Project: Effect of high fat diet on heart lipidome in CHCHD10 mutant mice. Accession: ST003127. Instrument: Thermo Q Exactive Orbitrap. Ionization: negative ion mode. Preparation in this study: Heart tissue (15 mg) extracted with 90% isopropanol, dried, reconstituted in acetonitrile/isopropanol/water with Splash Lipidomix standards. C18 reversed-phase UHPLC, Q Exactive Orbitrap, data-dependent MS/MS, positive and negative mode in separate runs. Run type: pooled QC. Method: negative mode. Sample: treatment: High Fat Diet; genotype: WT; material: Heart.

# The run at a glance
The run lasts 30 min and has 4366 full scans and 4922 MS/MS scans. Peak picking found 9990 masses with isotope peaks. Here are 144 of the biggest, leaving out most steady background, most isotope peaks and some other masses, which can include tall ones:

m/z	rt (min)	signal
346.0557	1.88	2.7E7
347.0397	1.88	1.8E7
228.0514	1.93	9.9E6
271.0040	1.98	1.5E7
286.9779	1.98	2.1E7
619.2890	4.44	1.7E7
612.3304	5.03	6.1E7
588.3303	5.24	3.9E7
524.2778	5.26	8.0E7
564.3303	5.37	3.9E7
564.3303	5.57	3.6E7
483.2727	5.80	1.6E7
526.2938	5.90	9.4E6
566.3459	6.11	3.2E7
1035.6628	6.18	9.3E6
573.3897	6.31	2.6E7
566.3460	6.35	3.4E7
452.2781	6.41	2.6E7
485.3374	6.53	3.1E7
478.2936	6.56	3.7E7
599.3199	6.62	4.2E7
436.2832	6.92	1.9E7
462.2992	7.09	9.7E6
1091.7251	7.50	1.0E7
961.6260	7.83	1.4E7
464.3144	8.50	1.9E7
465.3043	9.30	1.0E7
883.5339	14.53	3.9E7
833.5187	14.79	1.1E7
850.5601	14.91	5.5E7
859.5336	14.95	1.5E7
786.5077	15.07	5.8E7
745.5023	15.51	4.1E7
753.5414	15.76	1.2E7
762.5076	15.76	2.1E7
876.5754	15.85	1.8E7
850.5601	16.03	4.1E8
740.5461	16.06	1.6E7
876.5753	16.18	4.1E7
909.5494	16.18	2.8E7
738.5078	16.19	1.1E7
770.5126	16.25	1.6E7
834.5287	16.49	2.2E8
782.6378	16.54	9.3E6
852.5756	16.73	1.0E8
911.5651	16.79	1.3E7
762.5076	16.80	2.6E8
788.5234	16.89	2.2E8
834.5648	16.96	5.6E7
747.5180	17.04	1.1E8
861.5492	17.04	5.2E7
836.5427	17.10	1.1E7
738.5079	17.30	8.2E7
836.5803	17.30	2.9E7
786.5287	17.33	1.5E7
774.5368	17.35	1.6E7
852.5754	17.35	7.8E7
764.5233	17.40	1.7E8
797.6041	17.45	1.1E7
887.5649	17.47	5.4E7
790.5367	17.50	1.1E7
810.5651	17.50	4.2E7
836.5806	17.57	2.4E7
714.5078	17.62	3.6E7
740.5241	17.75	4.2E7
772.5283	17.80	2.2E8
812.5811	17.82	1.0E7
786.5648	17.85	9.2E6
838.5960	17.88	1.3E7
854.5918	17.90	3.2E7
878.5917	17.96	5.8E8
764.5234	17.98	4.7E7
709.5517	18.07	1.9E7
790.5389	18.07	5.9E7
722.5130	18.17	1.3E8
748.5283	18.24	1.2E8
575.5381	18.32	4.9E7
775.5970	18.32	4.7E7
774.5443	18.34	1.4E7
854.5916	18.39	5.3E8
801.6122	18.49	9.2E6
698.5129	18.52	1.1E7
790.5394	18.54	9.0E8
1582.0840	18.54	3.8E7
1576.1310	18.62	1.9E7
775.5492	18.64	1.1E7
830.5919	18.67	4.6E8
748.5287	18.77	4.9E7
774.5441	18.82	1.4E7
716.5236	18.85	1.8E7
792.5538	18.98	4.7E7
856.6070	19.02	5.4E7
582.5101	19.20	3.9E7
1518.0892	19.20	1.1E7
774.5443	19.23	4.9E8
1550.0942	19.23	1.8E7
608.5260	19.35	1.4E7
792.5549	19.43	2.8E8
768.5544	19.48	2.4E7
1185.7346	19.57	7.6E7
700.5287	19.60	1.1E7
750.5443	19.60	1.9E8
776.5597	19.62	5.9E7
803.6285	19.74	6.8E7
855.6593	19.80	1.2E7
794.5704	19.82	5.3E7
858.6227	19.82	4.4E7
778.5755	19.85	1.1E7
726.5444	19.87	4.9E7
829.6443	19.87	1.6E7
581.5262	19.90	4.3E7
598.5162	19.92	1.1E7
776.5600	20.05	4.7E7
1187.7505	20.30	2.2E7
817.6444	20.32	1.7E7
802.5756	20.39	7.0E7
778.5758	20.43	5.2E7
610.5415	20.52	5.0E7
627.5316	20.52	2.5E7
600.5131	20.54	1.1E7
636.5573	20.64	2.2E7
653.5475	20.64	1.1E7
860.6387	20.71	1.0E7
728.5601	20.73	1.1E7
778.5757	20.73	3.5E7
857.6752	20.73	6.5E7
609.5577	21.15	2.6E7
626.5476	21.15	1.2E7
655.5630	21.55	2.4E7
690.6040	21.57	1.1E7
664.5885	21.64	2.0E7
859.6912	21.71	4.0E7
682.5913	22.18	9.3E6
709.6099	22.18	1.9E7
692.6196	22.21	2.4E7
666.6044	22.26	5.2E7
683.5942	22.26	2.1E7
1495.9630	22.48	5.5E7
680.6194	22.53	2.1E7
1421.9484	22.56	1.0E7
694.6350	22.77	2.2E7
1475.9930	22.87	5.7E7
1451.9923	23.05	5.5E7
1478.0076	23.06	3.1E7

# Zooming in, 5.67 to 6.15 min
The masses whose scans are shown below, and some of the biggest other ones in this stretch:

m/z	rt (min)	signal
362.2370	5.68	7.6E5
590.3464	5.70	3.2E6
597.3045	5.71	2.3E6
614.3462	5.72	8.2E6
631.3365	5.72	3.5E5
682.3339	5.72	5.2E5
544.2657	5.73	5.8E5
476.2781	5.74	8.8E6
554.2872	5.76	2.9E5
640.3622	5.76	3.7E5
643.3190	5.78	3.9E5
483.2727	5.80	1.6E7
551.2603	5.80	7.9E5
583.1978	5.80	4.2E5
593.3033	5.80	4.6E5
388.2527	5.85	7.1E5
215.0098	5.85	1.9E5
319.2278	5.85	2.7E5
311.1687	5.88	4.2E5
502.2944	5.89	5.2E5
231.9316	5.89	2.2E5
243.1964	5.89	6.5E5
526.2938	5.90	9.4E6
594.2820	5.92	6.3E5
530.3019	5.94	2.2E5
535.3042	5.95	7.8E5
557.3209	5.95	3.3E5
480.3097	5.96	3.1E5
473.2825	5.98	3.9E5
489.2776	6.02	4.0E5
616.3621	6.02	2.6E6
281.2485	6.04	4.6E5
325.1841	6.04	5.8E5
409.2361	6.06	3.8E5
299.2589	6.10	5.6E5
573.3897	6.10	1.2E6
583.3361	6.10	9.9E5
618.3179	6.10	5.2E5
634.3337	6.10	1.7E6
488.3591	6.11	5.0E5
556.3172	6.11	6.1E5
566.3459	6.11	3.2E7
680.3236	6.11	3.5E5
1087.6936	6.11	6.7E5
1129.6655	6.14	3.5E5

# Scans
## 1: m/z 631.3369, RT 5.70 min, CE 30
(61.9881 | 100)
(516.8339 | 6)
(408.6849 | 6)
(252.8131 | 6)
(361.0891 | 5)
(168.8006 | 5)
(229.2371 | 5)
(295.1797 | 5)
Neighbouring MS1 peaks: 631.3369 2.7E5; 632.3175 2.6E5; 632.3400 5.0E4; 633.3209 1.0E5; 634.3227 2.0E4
Tentative formulas, best first: C30H52N2O10P- 0.49.

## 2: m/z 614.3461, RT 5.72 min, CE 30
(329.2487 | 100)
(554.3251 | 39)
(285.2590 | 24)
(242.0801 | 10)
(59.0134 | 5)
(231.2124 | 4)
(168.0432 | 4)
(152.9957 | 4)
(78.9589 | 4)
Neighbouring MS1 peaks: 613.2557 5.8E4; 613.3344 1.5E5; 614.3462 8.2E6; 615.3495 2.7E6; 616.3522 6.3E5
Fragments are those of a lysophosphatidylcholine. Mass fits LPC 22:5, C30H52NO7P, as [M+HCOO]-.
Peak assignments:
- 59.0134: C2H3O2-
- 231.2124: C17H27-
- 242.0801: C7H17NO6P-
- 285.2590: C21H33-
- 329.2487: C22H33O2-
- 554.3251: C29H49NO7P-

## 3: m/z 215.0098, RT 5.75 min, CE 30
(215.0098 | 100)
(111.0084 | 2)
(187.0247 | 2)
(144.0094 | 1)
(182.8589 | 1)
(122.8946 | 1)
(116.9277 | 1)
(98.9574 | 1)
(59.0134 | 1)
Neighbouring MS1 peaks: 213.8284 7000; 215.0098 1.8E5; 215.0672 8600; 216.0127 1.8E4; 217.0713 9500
Ion formula probably C10H3N2O4-. This scan alone may not settle the call.

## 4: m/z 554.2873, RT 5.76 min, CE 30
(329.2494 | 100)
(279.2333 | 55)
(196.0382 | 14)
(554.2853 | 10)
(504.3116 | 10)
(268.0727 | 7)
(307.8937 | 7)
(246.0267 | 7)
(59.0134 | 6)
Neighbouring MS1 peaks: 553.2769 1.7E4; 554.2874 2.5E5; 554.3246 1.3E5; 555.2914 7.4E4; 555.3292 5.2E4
Tentative formulas, best first: C30H40N3O7- 0.53. Top candidate: [M-H]- of C30H41N3O7. If C30H40N3O7-: assigned product ions: 329.2494 C22H33O2-, 279.2333 C18H31O2-, 268.0727 C14H10N3O3-, 59.0134 C2H3O2-.

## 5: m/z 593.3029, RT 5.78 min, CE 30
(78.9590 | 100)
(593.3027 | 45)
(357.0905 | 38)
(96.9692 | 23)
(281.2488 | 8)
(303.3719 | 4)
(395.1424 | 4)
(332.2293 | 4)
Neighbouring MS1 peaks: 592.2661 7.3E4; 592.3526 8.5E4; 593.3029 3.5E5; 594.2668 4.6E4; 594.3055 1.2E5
Tentative formulas, best first: C35H46O6P- 0.67. Top candidate: [M-H]- of C35H47O6P. If C35H46O6P-: fragment formulas: 357.0905 C19H18O5P-, 281.2488 C18H33O2-, 96.9692 H2O4P-, 78.9590 O3P-.

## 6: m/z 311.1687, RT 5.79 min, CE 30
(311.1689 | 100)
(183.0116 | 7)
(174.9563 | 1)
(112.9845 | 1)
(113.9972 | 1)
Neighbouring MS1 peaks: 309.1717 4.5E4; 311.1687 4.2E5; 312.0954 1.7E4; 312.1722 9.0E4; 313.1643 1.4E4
Ion C17H27O3S-, likely [M-H]- of C17H28O3S; structure open. Confidence 0.85.
Peak assignments:
- 183.0116: C8H7O3S-
- 311.1689: C17H27O3S- precursor
Structure candidates for C17H28O3S [M-H]-, most likely first:
- C11-LAS, CCCCCCC(CCCC)c1ccc(S(=O)(=O)O)cc1: 24%
- 4-undecan-3-ylbenzenesulfonic acid, CCCCCCCCC(CC)c1ccc(S(=O)(=O)O)cc1: 8%
- 4-undecylbenzenesulfonic acid, CCCCCCCCCCCc1ccc(S(=O)(=O)O)cc1: 6%
- not listed: 62%

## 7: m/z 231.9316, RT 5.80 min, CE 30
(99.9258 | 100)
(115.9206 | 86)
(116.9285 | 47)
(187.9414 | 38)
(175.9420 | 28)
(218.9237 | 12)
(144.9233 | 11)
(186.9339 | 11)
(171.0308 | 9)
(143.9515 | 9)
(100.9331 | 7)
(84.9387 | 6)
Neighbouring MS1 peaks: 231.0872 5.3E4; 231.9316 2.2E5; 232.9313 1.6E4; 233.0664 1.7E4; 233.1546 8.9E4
Likely inorganic or metal-containing ion. Confidence 0.80.

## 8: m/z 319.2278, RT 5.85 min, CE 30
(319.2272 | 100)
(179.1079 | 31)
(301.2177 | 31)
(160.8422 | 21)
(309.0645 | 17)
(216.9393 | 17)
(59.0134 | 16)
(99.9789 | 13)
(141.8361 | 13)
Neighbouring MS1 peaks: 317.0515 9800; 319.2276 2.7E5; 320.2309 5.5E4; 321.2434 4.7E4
Tentatively the lipid FA 20:4;O (C20H32O3, [M-H]-).

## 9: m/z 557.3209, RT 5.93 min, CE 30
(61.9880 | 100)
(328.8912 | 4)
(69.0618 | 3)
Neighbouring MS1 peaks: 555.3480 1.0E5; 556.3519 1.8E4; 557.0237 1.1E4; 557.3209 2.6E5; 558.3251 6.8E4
Ion formula C26H52ClNO7P-; adduct and structure open. Confidence 0.96. Likely class: Glycerophospholipids. The selected precursor is its M+1 isotope peak.

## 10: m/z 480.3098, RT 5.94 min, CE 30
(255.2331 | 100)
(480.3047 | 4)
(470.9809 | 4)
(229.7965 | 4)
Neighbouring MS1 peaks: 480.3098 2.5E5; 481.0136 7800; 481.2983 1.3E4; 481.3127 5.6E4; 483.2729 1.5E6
Ion formula probably C23H47NO7P-. Confidence 0.73. Likely class: Glycerophospholipids.
Peak assignments:
- 255.2331: C16H31O2-
- 480.3047: C23H47NO7P- precursor
Structure candidates for C23H48NO7P [M-H]-, most likely first:
- CCCCCCCCCCCCCCCC(=O)OCC(O)COP(=O)(O)OCCN(C)C: 23%
- CCCCCCCCCCCCCCCC(=O)OC(COCC)COP(=O)(O)OCCN: 5%
- not listed: 72%

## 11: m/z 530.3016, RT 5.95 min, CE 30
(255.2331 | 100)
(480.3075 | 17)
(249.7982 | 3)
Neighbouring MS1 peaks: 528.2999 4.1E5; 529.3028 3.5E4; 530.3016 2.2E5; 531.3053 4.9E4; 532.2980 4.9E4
Probably LPC 16:0, C24H50NO7P, as [M+Cl]-. Confidence 0.78.
Peak assignments:
- 255.2331: C16H31O2-

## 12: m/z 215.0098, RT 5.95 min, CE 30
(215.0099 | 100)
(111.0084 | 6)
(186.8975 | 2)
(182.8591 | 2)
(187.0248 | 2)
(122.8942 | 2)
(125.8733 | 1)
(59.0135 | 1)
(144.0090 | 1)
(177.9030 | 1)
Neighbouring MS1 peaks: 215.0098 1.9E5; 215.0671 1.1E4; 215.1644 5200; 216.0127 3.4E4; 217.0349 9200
Ion formula probably C10H3N2O4-. This scan alone may not settle the call.

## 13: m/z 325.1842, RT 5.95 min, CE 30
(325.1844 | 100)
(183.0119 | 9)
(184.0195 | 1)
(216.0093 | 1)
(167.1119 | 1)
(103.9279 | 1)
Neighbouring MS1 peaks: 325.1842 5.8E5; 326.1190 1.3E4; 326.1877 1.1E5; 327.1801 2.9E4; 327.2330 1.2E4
Ion C18H29O3S-, likely [M-H]- of C18H30O3S; structure open. Confidence 0.97. Likely class: Benzene and substituted derivatives.
Peak assignments:
- 183.0119: C8H7O3S-
- 325.1844: C18H29O3S- precursor
Structure candidates for C18H30O3S [M-H]-, most likely first:
- 4-dodecan-3-ylbenzenesulfonic acid, CCCCCCCCCC(CC)c1ccc(S(=O)(=O)O)cc1: 10%
- 4-dodecan-2-ylbenzenesulfonic acid, CCCCCCCCCCC(C)c1ccc(S(=O)(=O)O)cc1: 8%
- 4-dodecan-5-ylbenzenesulfonic acid, CCCCCCCC(CCCC)c1ccc(S(=O)(=O)O)cc1: 4%
- 4-dodecan-4-ylbenzenesulfonic acid, CCCCCCCCC(CCC)c1ccc(S(=O)(=O)O)cc1: 4%
- 4-dodecan-6-ylbenzenesulfonic acid, CCCCCCC(CCCCC)c1ccc(S(=O)(=O)O)cc1: 3%
- not listed: 71%

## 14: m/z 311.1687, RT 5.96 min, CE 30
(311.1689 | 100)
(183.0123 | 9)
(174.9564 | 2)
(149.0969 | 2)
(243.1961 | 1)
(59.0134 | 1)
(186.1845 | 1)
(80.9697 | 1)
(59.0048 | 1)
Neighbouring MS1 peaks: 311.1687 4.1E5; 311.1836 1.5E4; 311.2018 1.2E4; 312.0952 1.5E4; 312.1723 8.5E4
Ion formula probably C17H27O3S-. Confidence 0.72.
Peak assignments:
- 59.0134: C2H3O2-
- 149.0969: C10H13O-
- 183.0123: C8H7O3S-
- 311.1689: C17H27O3S- precursor
Structure candidates for C17H28O3S [M-H]-, most likely first:
- 4-undecylbenzenesulfonic acid, CCCCCCCCCCCc1ccc(S(=O)(=O)O)cc1: 9%
- 4-undecan-3-ylbenzenesulfonic acid, CCCCCCCCC(CC)c1ccc(S(=O)(=O)O)cc1: 3%
- not listed: 88%

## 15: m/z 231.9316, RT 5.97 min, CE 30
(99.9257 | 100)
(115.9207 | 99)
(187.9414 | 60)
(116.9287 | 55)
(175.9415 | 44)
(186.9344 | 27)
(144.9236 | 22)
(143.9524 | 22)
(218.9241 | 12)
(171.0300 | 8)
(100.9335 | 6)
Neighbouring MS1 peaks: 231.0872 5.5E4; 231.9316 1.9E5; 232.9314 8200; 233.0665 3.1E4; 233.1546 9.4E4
Likely inorganic or metal-containing ion. Confidence 0.80.

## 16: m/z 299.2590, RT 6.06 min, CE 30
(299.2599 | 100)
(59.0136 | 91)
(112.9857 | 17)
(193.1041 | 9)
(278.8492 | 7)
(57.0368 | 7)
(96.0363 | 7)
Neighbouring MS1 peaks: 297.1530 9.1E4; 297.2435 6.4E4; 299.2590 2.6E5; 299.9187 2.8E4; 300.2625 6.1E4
Ion C18H35O3-, likely [M-H]- of C18H36O3; structure open. This scan alone may not settle the call. Confidence 0.75.
Peak assignments:
- 59.0136: C2H3O2-
- 299.2599: C18H35O3- precursor
Structure candidates for C18H36O3 [M-H]-, most likely first:
- 3-hydroxyoctadecanoate, CCCCCCCCCCCCCCCC(O)CC(=O)O: 28%
- not listed: 72%

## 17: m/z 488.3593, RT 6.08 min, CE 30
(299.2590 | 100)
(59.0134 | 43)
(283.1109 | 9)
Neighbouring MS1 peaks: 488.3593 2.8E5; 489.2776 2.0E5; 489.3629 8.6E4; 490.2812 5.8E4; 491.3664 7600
Tentatively the lipid CAR 18:0;O (C25H49NO5, [M+HCOO]-). Confidence 0.68.
Peak assignments:
- 59.0134: C2H3O2-
- 299.2590: C18H35O3-

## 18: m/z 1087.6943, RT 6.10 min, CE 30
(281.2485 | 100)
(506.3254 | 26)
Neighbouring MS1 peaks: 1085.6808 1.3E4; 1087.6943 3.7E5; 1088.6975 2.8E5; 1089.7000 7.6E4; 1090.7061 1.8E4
Ion formula probably C61H99O16-. Confidence 0.53.
Peak assignments:
- 281.2485: C18H33O2-
- 506.3254: C29H46O7-•

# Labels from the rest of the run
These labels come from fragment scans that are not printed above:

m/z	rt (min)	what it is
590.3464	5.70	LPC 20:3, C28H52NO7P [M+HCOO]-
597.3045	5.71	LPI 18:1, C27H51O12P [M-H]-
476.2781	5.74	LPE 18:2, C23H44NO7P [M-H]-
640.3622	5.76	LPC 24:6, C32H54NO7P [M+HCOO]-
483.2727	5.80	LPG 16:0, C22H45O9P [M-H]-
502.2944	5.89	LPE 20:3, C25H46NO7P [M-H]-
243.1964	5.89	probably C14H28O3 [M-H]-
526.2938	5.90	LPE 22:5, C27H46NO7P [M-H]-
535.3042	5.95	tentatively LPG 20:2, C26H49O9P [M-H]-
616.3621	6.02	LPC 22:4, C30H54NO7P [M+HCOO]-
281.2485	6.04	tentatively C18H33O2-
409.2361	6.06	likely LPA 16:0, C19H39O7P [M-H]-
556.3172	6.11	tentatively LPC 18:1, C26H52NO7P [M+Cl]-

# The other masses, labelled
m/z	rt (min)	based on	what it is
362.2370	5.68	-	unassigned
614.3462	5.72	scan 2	LPC 22:5, C30H52NO7P [M+HCOO]-
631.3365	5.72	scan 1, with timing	probably [M+NO3]- of the molecule that gives 614.3462 (LPC 22:5)
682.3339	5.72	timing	probably [M+HCOO+HCOONa]- of the molecule that gives 614.3462 (LPC 22:5)
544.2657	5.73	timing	probably [M-H+HCOONa]- of the molecule that gives 476.2781 (LPE 18:2)
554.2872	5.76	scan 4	unassigned
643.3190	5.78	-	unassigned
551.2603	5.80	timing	probably [M-H+HCOONa]- of the molecule that gives 483.2727 (LPG 16:0)
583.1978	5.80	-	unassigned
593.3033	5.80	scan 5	unassigned
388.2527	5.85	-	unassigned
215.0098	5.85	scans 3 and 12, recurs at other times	tentatively C10H3N2O4- (perhaps background, or a peak's tail)
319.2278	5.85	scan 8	tentatively FA 20:4;O, C20H32O3 [M-H]-
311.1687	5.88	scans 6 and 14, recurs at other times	probably C17H28O3S [M-H]- (perhaps background, or a peak's tail)
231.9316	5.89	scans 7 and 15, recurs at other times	probably an inorganic or metal-containing ion (perhaps background, or a peak's tail)
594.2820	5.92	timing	probably [M-H+HCOONa]- of the molecule that gives 526.2938 (LPE 22:5)
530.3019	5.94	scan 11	likely LPC 16:0, C24H50NO7P [M+Cl]-
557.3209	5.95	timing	probably [M+NO3]- of the molecule that gives 530.3019 (likely LPC 16:0)
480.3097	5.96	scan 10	tentatively C23H47NO7P-
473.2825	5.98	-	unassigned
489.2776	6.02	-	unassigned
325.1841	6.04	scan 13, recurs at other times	probably C18H30O3S [M-H]- (perhaps background, or a peak's tail)
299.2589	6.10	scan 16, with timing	C18H35O3-, probably an in-source fragment of the molecule that gives 488.3591 (tentatively CAR 18:0;O)
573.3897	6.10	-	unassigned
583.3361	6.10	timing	probably [M+NO3]- of the molecule that gives 556.3172 (tentatively LPC 18:1)
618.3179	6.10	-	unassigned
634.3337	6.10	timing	probably [M+CF3COO]- of the molecule that gives 556.3172 (tentatively LPC 18:1)
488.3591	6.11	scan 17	tentatively CAR 18:0;O, C25H49NO5 [M+HCOO]-
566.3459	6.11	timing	probably [M+HCOO]- of the molecule that gives 556.3172 (tentatively LPC 18:1)
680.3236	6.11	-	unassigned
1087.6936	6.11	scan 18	tentatively C61H99O16-
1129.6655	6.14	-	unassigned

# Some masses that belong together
- At 5.72 min, 3 masses probably come from one molecule, LPC 22:5 (C30H52NO7P): 614.3462 [M+HCOO]-, 631.3365 [M+NO3]- and 682.3339 [M+HCOO+HCOONa]-.
- At 5.74 min, 2 masses probably come from one molecule, LPE 18:2 (C23H44NO7P): 476.2781 [M-H]- and 544.2657 [M-H+HCOONa]-.
- At 5.80 min, 2 masses probably come from one molecule, LPG 16:0 (C22H45O9P): 483.2727 [M-H]- and 551.2603 [M-H+HCOONa]-.
- At 5.90 min, 2 masses probably come from one molecule, LPE 22:5 (C27H46NO7P): 526.2938 [M-H]- and 594.2820 [M-H+HCOONa]-.
- At 5.94 min, 2 masses probably come from one molecule, likely LPC 16:0 (C24H50NO7P): 530.3019 [M+Cl]- and 557.3209 [M+NO3]-.
- At 6.11 min, 2 masses probably come from one molecule, tentatively CAR 18:0;O (C25H49NO5): 488.3591 [M+HCOO]- and 299.2589 fragment.
- At 6.11 min, 4 masses probably come from one molecule, tentatively LPC 18:1 (C26H52NO7P): 556.3172 [M+Cl]-, 566.3459 [M+HCOO]-, 583.3361 [M+NO3]- and 634.3337 [M+CF3COO]-.